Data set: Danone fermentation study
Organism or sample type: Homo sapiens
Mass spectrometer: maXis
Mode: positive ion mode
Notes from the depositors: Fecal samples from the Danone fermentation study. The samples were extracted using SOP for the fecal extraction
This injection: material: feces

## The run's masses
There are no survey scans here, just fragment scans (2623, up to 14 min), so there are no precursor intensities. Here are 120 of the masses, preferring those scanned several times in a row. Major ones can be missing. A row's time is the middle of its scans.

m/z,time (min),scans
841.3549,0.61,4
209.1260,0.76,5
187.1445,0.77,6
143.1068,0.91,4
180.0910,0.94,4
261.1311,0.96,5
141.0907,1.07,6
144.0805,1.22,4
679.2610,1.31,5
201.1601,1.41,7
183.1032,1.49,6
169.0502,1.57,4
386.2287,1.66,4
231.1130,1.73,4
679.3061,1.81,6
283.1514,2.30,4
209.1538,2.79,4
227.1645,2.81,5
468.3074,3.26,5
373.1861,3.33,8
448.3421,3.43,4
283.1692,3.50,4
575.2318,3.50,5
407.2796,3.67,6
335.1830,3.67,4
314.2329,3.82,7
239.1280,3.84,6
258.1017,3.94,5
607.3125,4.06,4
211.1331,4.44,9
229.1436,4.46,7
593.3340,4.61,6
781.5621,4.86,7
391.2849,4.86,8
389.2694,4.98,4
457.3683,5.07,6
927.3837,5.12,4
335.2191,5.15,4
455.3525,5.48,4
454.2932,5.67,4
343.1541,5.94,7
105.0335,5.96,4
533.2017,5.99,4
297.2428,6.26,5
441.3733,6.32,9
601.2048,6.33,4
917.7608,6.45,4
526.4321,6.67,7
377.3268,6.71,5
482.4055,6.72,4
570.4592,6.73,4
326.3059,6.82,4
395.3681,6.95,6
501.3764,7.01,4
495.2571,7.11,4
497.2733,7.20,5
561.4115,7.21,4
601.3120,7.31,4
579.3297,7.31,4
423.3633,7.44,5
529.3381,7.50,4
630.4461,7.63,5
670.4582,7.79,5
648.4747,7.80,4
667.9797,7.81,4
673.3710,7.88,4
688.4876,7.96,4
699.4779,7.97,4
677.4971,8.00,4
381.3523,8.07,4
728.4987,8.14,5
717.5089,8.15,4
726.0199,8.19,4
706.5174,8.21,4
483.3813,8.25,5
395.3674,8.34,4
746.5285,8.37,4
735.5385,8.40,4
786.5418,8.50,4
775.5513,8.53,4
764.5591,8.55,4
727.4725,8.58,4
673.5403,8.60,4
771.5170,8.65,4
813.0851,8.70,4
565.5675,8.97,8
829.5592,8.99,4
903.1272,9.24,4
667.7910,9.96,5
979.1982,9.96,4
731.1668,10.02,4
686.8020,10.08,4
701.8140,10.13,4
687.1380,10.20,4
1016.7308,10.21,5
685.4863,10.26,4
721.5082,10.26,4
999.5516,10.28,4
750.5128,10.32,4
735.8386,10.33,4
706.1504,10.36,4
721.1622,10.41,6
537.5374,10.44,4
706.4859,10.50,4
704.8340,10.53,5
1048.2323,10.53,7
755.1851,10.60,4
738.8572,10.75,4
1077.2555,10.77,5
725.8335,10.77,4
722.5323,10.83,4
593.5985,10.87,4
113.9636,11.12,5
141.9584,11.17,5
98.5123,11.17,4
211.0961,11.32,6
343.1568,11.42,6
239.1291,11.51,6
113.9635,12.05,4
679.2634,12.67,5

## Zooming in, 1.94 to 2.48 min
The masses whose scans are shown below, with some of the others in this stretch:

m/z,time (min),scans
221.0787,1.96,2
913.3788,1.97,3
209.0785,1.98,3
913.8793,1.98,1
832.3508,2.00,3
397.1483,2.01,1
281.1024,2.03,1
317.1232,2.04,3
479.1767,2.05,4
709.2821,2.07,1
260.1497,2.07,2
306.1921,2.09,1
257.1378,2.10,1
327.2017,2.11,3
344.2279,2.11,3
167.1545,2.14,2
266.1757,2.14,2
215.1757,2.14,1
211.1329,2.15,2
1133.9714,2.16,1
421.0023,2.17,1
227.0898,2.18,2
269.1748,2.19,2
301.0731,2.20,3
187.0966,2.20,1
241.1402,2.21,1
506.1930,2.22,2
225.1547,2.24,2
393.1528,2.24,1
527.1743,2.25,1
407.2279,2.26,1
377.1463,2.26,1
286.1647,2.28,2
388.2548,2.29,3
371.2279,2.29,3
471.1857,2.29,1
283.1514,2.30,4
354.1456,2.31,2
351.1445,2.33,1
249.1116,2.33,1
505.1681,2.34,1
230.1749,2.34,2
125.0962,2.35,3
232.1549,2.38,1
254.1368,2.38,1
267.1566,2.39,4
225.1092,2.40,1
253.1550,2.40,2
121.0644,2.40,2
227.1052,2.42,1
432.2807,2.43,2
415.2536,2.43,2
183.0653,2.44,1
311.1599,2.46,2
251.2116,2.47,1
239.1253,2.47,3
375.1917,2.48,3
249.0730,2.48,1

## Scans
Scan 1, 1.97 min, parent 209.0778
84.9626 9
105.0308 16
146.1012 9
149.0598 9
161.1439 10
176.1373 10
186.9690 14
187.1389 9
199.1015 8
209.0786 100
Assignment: Tentative composition C9H14NaO4+. This scan alone may not settle the call.

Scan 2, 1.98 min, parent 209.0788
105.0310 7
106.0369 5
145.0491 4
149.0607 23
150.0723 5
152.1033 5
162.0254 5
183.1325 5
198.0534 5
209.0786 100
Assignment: Tentative composition C9H14NaO4+.

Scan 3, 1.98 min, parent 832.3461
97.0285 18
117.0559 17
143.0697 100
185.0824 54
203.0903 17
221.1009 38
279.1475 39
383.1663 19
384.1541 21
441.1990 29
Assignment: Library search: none. No formula scored well. Small ions: 97.0285 C5H5O2+.

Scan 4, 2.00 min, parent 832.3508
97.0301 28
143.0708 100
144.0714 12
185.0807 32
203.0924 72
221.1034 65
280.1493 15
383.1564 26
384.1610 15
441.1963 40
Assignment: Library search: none. No formula scored well. Small ions: 143.0708 C7H11O3+.

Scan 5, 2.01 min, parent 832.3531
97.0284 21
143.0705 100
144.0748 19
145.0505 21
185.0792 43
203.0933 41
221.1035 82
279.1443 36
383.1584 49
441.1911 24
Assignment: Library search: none. No formula scored well. Small ions: 143.0705 C7H11O3+, 97.0284 C5H5O2+.

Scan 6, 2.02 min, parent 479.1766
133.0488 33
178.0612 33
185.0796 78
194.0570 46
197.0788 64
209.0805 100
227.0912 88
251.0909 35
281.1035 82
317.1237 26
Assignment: [M+H]+ of C20H30O13; probably Kelampayoside A, COc1cc(OC2OC(COC3OCC(O)(CO)C3O)C(O)C(O)C2O)cc(OC)c1OC or a near isomer.

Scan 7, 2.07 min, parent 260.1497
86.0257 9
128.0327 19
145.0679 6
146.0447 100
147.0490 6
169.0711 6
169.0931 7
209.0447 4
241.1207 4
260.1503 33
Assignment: Tentative composition C12H22NO5+. (p = 0.85). Class: Carboxylic acids and derivatives.
Peak formulas, by exact mass:
- 146.0447 C5H8NO4+
- 260.1503 C12H22NO5+ precursor
Possible structures for C12H21NO5 [M+H]+ (probability):
- CC(C)(C)OC(=O)NC1(C=O)COC(C)(C)OC1 15%
- butyl N-(5-formyl-2,2-dimethyl-1,3-dioxan-5-yl)carbamate, CCCCOC(=O)NC1(C=O)COC(C)(C)OC1 3%
- none of these 82%

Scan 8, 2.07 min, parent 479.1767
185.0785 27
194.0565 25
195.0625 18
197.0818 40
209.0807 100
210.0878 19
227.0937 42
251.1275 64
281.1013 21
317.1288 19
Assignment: Ion formula C20H31O13+; adduct and structure open. This scan alone may not settle the call.

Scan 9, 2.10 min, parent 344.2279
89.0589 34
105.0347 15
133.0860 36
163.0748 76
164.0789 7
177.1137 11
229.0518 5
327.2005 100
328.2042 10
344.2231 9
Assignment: Tentatively heptaethylene glycol, OCCOCCOCCOCCOCCOCCOCCO (C14H30O8, [M+NH4]+). This scan alone may not settle the call. (p = 0.52).
Peak formulas, by exact mass:
- 89.0589 C4H9O2+
- 133.0860 C6H13O3+
- 163.0748 C10H11O2+
- 327.2005 C14H31O8+ loss of NH3
Possible structures for C14H30O8 [M+NH4]+ (probability):
- heptaethylene glycol, OCCOCCOCCOCCOCCOCCOCCO 52%
- none of these 48%

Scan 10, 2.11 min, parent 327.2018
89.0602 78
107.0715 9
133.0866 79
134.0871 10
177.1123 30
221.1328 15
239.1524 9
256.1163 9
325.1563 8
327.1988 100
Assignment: Appears at about the same time as scan 9, and the two masses fit one molecule, C14H30O8, as [M+NH4]+ there and [M+H]+ here. Going by this scan only: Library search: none. Tentative formulas, best first: C14H31O8+, score 0.54. The first would be C14H30O8 as [M+H]+. Assuming C14H31O8+: assigned product ions: 177.1123 C8H17O4+, 133.0866 C6H13O3+, 89.0602 C4H9O2+.

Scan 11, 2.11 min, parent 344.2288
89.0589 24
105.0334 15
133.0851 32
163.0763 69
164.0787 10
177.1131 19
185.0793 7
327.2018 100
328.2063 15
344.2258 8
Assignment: Tentatively heptaethylene glycol, OCCOCCOCCOCCOCCOCCOCCO (C14H30O8, [M+NH4]+). This scan alone may not settle the call. (p = 0.52).
Peak formulas, by exact mass:
- 89.0589 C4H9O2+
- 105.0334 C7H5O+
- 133.0851 C6H13O3+
- 163.0763 C10H11O2+
- 177.1131 C8H17O4+
- 327.2018 C14H31O8+ loss of NH3
- 344.2258 C14H34NO8+ precursor
Possible structures for C14H30O8 [M+NH4]+ (probability):
- heptaethylene glycol, OCCOCCOCCOCCOCCOCCOCCO 52%
- none of these 48%

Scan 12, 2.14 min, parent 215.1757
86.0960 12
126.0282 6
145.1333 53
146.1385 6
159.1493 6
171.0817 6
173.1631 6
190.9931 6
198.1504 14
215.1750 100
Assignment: Ion formula C11H23N2O2+; adduct and structure open. (p = 0.97).
Peak formulas, by exact mass:
- 86.0960 C5H12N+
- 145.1333 C7H17N2O+ loss of C4H6O
- 159.1493 C8H19N2O+ loss of C3H4O
- 215.1750 C11H23N2O2+ precursor

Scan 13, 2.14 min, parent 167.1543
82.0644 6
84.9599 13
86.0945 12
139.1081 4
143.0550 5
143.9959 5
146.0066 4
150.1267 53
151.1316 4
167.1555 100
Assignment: Ion formula C10H19N2+; adduct and structure open. This scan alone may not settle the call.

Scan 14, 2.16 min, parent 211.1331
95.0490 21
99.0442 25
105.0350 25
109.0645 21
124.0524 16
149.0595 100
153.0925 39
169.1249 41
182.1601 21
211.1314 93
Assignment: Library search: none. No formula scored well. Small ions: 99.0442 C5H7O2+, 95.0490 C6H7O+.

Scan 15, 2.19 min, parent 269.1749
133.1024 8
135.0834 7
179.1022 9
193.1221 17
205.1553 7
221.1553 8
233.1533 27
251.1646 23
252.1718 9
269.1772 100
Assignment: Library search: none. Tentative formulas, best first: C15H25O4+, score 0.84. The first would be C15H24O4 as [M+H]+. Assuming C15H25O4+: assigned ions: 251.1646 C15H23O3+, 233.1533 C15H21O2+, 193.1221 C12H17O2+. Losses from the precursor: H2O to 251.1646, 2 H2O to 233.1533.

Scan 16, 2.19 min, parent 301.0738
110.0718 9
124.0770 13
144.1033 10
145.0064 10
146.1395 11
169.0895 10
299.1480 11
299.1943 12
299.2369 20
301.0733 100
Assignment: Tentative composition C16H14ClN2O2+. This scan alone may not settle the call.

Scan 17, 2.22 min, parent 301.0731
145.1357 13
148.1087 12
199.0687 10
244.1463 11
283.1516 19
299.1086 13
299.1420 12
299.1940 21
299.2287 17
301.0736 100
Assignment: Tentative composition C16H14ClN2O2+. This scan alone may not settle the call.

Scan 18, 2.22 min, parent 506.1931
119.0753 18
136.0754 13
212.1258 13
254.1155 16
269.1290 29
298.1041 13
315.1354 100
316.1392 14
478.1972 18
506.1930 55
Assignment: Tentative composition C27H28N3O7+. (p = 0.51).
Peak formulas, by exact mass:
- 136.0754 C8H10NO+
- 254.1155 C13H18O5+•
- 269.1290 C16H17N2O2+
- 298.1041 C12H16N3O6+
- 315.1354 C17H19N2O4+
- 478.1972 C26H28N3O6+ loss of CO
- 506.1930 C27H28N3O7+ precursor

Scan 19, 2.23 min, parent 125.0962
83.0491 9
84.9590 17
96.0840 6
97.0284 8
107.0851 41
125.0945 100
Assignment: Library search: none. No formula scored well. Losses from the precursor: H2O to 107.0851, C3H6 to 83.0491. Small ions: 107.0851 C8H11+, 83.0491 C5H7O+.

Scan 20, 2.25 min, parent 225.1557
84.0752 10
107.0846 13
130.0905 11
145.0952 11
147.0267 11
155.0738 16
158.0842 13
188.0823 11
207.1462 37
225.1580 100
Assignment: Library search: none. No formula scored well. Losses from the precursor: H2O to 207.1462.

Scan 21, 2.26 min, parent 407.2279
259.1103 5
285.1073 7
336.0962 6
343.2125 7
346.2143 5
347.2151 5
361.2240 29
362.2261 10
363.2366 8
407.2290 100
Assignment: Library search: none. No formula scored well. Losses from the precursor: CH2O2 + H2O to 343.2125.

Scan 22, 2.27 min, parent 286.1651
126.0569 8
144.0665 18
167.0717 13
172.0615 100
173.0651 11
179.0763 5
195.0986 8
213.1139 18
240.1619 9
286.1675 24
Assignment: Likely formula C14H23NO5 ([M+H]+, ion C14H24NO5+). This scan alone may not settle the call. (p = 0.73).
Peak formulas, by exact mass:
- 144.0665 C6H10NO3+
- 172.0615 C7H10NO4+
- 286.1675 C14H24NO5+ precursor

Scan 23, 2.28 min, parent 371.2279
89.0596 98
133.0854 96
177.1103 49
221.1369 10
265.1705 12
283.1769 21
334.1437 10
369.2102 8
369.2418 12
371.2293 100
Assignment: Tentative composition C16H35O9+. (p = 0.85).
Peak formulas, by exact mass:
- 89.0596 C4H9O2+
- 133.0854 C6H13O3+
- 371.2293 C16H35O9+ precursor

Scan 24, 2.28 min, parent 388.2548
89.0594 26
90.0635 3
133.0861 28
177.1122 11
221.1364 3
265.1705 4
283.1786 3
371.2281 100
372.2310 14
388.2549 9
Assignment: Likely Octaethylene glycol, OCCOCCOCCOCCOCCOCCOCCOCCO (C16H34O9, [M+NH4]+). (p = 0.87). Class: Organooxygen compounds.
Peak formulas, by exact mass:
- 89.0594 C4H9O2+
- 133.0861 C6H13O3+
- 177.1122 C8H17O4+
- 371.2281 C16H35O9+ loss of NH3
- 388.2549 C16H38NO9+ precursor
Possible structures for C16H34O9 [M+NH4]+ (probability):
- Octaethylene glycol, OCCOCCOCCOCCOCCOCCOCCOCCO 87%
- none of these 13%

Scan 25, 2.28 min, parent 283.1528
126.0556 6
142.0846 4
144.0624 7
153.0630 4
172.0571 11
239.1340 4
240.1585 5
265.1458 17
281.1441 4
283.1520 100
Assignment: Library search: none. No formula scored well.

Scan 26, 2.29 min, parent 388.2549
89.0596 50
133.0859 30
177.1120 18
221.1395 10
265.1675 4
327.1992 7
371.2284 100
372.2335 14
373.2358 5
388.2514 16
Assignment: Likely Octaethylene glycol, OCCOCCOCCOCCOCCOCCOCCOCCO (C16H34O9, [M+NH4]+). This scan alone may not settle the call. (p = 0.78).
Peak formulas, by exact mass:
- 89.0596 C4H9O2+
- 133.0859 C6H13O3+
- 177.1120 C8H17O4+
- 371.2284 C16H35O9+ loss of NH3
- 388.2514 C16H38NO9+ precursor
Possible structures for C16H34O9 [M+NH4]+ (probability):
- Octaethylene glycol, OCCOCCOCCOCCOCCOCCOCCOCCO 78%
- none of these 22%

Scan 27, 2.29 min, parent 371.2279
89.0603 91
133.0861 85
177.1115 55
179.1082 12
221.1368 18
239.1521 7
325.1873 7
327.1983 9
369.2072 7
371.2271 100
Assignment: Comes out with scan 24, and the two masses fit one molecule, C16H34O9, as [M+NH4]+ there and [M+H]+ here. Likely Octaethylene glycol, OCCOCCOCCOCCOCCOCCOCCOCCO (C16H34O9, [M+H]+). (p = 0.85). Class: Organooxygen compounds.
Peak formulas, by exact mass:
- 89.0603 C4H9O2+
- 133.0861 C6H13O3+
- 177.1115 C8H17O4+
- 325.1873 C14H29O8+ loss of C2H6O
- 371.2271 C16H35O9+ precursor
Possible structures for C16H34O9 [M+H]+ (probability):
- Octaethylene glycol, OCCOCCOCCOCCOCCOCCOCCOCCO 85%
- none of these 15%

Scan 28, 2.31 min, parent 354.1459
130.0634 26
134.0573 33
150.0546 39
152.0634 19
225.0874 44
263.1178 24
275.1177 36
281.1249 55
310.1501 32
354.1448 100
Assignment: Tentative composition C19H20N3O4+. This scan alone may not settle the call.

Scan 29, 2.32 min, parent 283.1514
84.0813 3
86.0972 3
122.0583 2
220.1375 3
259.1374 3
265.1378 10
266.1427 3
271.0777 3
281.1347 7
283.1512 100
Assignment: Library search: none. No formula scored well. Small ions: 86.0972 C5H12N+, 84.0813 C5H10N+. Commonly read as 86.0972 (leucine or isoleucine immonium), 84.0813 (lysine or pipecolate immonium), though other structures fit.

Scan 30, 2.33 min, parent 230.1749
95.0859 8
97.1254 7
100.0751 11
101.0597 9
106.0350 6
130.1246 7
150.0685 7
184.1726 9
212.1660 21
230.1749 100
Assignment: Ion formula C12H24NO3+; adduct and structure open.

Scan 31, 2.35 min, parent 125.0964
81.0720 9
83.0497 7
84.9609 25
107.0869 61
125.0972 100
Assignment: Tentative composition C8H13O+.

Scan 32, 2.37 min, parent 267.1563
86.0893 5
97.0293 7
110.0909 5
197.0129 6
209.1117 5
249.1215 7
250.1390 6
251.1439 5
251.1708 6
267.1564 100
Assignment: Tentative composition C13H24NaO4+. This scan alone may not settle the call.

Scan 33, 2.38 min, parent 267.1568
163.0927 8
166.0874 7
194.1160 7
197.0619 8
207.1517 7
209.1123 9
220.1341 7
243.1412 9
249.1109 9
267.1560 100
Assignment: Ion formula C13H24NaO4+; adduct and structure open. This scan alone may not settle the call.

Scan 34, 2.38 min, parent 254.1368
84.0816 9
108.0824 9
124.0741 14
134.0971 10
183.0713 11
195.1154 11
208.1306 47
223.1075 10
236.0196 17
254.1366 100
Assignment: Tentative composition C11H21NNaO4+. This ion alone may not settle the call.

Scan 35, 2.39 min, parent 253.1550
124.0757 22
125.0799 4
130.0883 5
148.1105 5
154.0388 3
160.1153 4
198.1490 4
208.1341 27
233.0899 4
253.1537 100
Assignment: Tentative composition C13H21N2O3+. (p = 0.59).
Peak formulas, by exact mass:
- 124.0757 C7H10NO+
- 198.1490 C11H20NO2+ loss of C2HNO
- 208.1341 C12H18NO2+ loss of CH3NO
- 253.1537 C13H21N2O3+ precursor

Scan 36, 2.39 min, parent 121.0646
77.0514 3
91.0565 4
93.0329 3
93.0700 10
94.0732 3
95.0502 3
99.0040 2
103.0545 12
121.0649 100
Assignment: Ion formula C8H9O+; adduct and structure open. This scan alone may not settle the call. (p = 0.98).
Peak formulas, by exact mass:
- 93.0329 C6H5O+ loss of C2H4
- 93.0700 C7H9+ loss of CO
- 95.0502 C6H7O+ loss of C2H2
- 103.0545 C8H7+ loss of H2O
- 121.0649 C8H9O+ precursor

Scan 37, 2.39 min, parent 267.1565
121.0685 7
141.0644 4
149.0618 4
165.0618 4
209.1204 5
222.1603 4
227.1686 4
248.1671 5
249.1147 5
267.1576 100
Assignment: Tentative composition C13H24NaO4+. This scan alone may not settle the call.

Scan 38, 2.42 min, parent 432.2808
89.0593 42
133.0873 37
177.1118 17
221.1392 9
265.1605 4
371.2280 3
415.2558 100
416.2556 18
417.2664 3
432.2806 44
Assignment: Likely Nonaethylene glycol, OCCOCCOCCOCCOCCOCCOCCOCCOCCO (C18H38O10, [M+NH4]+). (p = 0.86). Class: Organooxygen compounds.
Peak formulas, by exact mass:
- 89.0593 C4H9O2+
- 177.1118 C8H17O4+
- 221.1392 C10H21O5+
- 415.2558 C18H39O10+ loss of NH3
- 432.2806 C18H42NO10+ precursor
Possible structures for C18H38O10 [M+NH4]+ (probability):
- Nonaethylene glycol, OCCOCCOCCOCCOCCOCCOCCOCCOCCO 86%
- none of these 14%

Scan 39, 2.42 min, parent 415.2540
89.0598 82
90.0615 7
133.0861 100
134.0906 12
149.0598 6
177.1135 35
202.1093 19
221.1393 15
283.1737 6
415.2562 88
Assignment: Appears at about the same time as scan 38, and together they fit one molecule, C18H38O10, as [M+NH4]+ there and [M+H]+ here. Likely Nonaethylene glycol, OCCOCCOCCOCCOCCOCCOCCOCCOCCO (C18H38O10, [M+H]+). (p = 0.90). Class: Organooxygen compounds. This scan alone may not settle the call.
Peak formulas, by exact mass:
- 89.0598 C4H9O2+
- 133.0861 C6H13O3+
- 149.0598 C9H9O2+
- 221.1393 C10H21O5+
- 415.2562 C18H39O10+ precursor
Possible structures for C18H38O10 [M+H]+ (probability):
- Nonaethylene glycol, OCCOCCOCCOCCOCCOCCOCCOCCOCCO 90%
- none of these 10%

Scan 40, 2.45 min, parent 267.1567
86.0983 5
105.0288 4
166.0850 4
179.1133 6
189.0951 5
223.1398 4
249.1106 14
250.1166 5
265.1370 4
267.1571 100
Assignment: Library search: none. No formula scored well.

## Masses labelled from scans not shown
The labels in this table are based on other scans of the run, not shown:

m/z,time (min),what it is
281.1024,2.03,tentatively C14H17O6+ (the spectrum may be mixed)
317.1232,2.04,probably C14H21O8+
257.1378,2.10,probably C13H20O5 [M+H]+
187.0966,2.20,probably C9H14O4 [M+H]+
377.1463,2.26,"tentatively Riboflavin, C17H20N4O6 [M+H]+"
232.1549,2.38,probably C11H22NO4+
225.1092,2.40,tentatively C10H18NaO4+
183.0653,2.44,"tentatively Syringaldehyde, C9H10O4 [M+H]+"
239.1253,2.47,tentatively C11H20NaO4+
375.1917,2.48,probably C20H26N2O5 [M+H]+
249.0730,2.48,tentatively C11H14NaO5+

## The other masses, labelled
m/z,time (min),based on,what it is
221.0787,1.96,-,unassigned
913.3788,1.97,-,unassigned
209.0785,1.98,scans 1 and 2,tentatively C9H14NaO4+
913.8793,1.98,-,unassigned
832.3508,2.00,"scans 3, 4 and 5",unassigned
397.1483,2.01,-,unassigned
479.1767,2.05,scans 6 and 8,"likely Kelampayoside A or an isomer, C20H30O13 [M+H]+"
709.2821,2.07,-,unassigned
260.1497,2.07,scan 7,tentatively C12H22NO5+
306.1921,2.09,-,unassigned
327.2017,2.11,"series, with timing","probably [M+H]+ of the molecule that gives 344.2279 (tentatively heptaethylene glycol), usually a lab contaminant"
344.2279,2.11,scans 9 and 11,"tentatively heptaethylene glycol, C14H30O8 [M+NH4]+, usually a lab contaminant"
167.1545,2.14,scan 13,probably C10H19N2+
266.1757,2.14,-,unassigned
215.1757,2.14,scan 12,C11H23N2O2+
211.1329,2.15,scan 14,unassigned
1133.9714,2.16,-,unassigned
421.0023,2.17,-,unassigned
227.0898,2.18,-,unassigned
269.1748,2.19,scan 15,unassigned
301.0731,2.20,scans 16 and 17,tentatively C16H14ClN2O2+
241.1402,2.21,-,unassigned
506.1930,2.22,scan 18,tentatively C27H28N3O7+
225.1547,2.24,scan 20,unassigned
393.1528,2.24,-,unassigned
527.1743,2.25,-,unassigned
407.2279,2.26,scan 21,unassigned
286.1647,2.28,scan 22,probably C14H23NO5 [M+H]+
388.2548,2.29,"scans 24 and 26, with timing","probably [M+NH4]+ of the molecule that gives 371.2279 (likely Octaethylene glycol), usually a lab contaminant"
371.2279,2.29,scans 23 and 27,"likely Octaethylene glycol, C16H34O9 [M+H]+, usually a lab contaminant"
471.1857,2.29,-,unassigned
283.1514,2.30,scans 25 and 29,unassigned
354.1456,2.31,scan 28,tentatively C19H20N3O4+
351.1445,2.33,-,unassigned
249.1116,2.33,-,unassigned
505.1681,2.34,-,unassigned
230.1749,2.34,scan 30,probably C12H24NO3+
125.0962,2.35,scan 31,tentatively C8H13O+
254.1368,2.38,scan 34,tentatively C11H21NNaO4+
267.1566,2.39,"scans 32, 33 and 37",tentatively C13H24NaO4+
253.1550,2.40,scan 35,tentatively C13H21N2O3+
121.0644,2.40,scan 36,probably C8H9O+
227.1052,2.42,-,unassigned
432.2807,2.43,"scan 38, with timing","probably [M+NH4]+ of the molecule that gives 415.2536 (likely Nonaethylene glycol), usually a lab contaminant"
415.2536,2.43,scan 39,"likely Nonaethylene glycol, C18H38O10 [M+H]+, usually a lab contaminant"
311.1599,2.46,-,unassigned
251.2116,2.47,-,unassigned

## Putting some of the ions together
- At 2.11 min, 2 masses probably come from one molecule, tentatively heptaethylene glycol (C14H30O8), usually a lab contaminant: 344.2279 [M+NH4]+ and 327.2017 [M+H]+.
- At 2.29 min, 2 masses probably come from one molecule, likely Octaethylene glycol (C16H34O9), usually a lab contaminant: 371.2279 [M+H]+ and 388.2548 [M+NH4]+.
- At 2.43 min, 2 masses probably come from one molecule, likely Nonaethylene glycol (C18H38O10), usually a lab contaminant: 415.2536 [M+H]+ and 432.2807 [M+NH4]+.